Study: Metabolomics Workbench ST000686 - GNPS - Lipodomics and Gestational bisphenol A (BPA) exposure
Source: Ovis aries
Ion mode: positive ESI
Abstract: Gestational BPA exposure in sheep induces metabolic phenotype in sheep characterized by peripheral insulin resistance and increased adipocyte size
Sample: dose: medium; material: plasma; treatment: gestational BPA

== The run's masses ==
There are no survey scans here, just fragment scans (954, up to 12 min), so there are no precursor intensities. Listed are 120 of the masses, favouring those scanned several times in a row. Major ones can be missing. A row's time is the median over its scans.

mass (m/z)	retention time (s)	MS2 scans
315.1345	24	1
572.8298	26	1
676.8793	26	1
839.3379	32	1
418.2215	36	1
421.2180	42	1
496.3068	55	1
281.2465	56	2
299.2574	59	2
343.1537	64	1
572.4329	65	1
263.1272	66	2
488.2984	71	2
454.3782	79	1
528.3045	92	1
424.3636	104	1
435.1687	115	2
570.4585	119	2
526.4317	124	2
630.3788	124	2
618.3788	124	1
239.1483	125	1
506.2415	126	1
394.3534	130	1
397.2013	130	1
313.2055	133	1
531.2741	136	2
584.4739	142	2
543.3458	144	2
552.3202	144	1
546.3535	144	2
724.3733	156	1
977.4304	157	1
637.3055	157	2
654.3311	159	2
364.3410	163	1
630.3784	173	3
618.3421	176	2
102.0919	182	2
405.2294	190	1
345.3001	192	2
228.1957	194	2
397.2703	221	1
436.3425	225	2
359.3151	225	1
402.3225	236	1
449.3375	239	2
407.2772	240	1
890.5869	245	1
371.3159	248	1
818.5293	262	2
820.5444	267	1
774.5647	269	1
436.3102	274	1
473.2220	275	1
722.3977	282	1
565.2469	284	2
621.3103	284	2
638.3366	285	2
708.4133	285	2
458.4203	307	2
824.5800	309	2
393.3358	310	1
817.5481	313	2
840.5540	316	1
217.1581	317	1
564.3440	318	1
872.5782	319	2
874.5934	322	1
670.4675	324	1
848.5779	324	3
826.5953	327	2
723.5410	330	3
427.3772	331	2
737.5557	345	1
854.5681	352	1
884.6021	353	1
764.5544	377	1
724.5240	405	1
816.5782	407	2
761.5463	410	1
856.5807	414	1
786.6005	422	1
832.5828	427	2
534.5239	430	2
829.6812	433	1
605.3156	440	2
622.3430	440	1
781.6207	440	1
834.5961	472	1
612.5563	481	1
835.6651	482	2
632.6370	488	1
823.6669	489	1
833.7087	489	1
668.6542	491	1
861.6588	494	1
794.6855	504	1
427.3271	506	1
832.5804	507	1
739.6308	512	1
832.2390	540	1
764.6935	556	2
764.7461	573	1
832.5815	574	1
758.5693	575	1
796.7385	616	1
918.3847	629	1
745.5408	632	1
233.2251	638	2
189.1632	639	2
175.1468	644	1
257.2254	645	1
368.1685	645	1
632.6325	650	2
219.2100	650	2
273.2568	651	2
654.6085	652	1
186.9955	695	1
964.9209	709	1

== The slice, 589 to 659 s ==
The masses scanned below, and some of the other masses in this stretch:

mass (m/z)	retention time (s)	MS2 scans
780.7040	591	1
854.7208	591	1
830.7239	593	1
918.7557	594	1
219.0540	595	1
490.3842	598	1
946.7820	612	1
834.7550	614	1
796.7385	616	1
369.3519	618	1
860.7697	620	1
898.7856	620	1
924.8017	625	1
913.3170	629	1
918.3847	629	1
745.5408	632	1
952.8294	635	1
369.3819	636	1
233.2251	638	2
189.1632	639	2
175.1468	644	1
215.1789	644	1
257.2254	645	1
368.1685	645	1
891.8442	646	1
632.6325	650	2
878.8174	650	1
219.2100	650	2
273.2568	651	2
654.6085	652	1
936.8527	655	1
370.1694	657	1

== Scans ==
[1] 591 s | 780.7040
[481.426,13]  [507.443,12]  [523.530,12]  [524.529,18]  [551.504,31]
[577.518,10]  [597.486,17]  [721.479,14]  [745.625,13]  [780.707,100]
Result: Best ion formula, uncertain: C48H94NO6+.
Annotated peaks:
  780.707 C48H94NO6+ (precursor)
  577.518 C37H69O4+
  551.504 C35H67O4+
  507.443 C32H59O4+
  481.426 C30H57O4+

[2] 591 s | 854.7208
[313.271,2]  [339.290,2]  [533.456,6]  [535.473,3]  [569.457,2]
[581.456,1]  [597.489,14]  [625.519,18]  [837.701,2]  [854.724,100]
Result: [M+NH4]+ of TG 51:6, C54H92O6 (rule-based lipid annotation).
Annotated peaks:
  854.724 C54H96NO6+ (precursor)
  837.701 C54H93O6+ (NH3 lost)
  625.519 C41H69O4+
  597.489 C39H65O4+
  581.456 C38H61O4+
  569.457 C37H61O4+
  535.473 C34H63O4+
  533.456 C34H61O4+
  339.290 C21H39O3+

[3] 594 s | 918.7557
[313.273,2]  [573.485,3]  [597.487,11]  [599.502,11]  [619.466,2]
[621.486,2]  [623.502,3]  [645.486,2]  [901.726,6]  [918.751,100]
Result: triacylglycerol; TG 56:9; C59H96O6; [M+NH4]+.
Annotated peaks:
  918.751 C59H100NO6+ (precursor)
  901.726 C59H97O6+ (NH3 lost)
  645.486 C43H65O4+
  623.502 C41H67O4+
  621.486 C41H65O4+
  599.502 C39H67O4+
  597.487 C39H65O4+
  573.485 C37H65O4+
  313.273 C19H37O3+

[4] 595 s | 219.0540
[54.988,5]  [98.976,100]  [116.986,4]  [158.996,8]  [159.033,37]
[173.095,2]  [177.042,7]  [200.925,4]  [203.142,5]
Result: Likely metal adduct ion.

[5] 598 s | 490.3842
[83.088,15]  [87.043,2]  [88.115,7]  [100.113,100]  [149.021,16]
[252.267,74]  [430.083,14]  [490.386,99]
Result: Ion C30H52NO4+, likely [M+H]+ of C30H51NO4; structure open.
Annotated peaks:
  490.386 C30H52NO4+ (precursor)
  252.267 C17H34N+
  100.113 C6H14N+

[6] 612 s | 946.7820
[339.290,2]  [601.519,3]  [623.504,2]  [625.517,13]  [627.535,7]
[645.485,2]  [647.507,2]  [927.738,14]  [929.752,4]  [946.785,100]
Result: The ion is C61H104NO6+. Likely class: Glycerolipids.
Annotated peaks:
  946.785 C61H104NO6+ (precursor)
  647.507 C43H67O4+
  645.485 C43H65O4+
  627.535 C41H71O4+
  625.517 C41H69O4+
  623.504 C41H67O4+
  601.519 C39H69O4+
  339.290 C21H39O3+

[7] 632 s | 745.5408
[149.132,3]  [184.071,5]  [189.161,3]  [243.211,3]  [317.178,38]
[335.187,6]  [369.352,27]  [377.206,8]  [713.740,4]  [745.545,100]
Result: Small ions: 149.132 C11H17+.

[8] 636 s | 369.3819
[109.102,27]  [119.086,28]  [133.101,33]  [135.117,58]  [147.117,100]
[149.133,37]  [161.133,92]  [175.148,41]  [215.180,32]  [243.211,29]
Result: Small ions: 161.133 C12H17+, 149.133 C11H17+, 147.117 C11H15+, 135.117 C10H15+, 133.101 C10H13+, 119.086 C9H11+, 109.102 C8H13+. Ranked ion formulas (unconfirmed): C23H49N2O+, score 0.13.

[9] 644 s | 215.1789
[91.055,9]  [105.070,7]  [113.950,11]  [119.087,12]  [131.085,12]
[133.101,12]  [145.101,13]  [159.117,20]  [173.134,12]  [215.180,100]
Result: Best ion formula, uncertain: C16H23+. The call may need more than this one scan.

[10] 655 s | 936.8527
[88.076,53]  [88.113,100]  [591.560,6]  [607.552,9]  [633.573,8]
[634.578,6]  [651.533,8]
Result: Small ions: 88.113 C5H14N+, 88.076 C4H10NO+.

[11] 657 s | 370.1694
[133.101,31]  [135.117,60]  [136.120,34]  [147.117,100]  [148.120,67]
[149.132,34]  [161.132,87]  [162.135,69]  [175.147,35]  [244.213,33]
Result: Small ions: 161.132 C12H17+, 149.132 C11H17+, 147.117 C11H15+, 135.117 C10H15+, 133.101 C10H13+.

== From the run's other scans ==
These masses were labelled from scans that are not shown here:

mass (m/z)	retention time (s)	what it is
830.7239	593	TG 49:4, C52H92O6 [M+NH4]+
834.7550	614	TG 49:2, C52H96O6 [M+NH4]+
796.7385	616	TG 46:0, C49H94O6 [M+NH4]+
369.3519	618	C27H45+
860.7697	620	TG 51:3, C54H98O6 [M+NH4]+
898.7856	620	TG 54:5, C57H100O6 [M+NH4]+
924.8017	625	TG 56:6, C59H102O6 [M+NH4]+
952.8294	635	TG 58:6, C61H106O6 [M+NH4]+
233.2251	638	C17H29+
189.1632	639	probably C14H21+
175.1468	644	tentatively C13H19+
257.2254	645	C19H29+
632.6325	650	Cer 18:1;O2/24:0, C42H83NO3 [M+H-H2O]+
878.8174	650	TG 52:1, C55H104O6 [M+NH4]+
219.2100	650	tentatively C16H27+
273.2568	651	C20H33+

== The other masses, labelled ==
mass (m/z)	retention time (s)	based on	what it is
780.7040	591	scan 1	tentatively C48H94NO6+
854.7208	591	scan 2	TG 51:6, C54H92O6 [M+NH4]+
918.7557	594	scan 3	TG 56:9, C59H96O6 [M+NH4]+
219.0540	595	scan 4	probably a metal adduct ion
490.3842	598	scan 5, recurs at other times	probably C30H51NO4 [M+H]+ (perhaps background, or a peak's tail)
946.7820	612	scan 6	C61H104NO6+
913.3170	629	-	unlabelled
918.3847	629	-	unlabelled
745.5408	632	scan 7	unlabelled
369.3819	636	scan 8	unlabelled
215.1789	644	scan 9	tentatively C16H23+
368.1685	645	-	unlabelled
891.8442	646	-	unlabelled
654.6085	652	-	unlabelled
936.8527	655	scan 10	unlabelled
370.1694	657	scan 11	unlabelled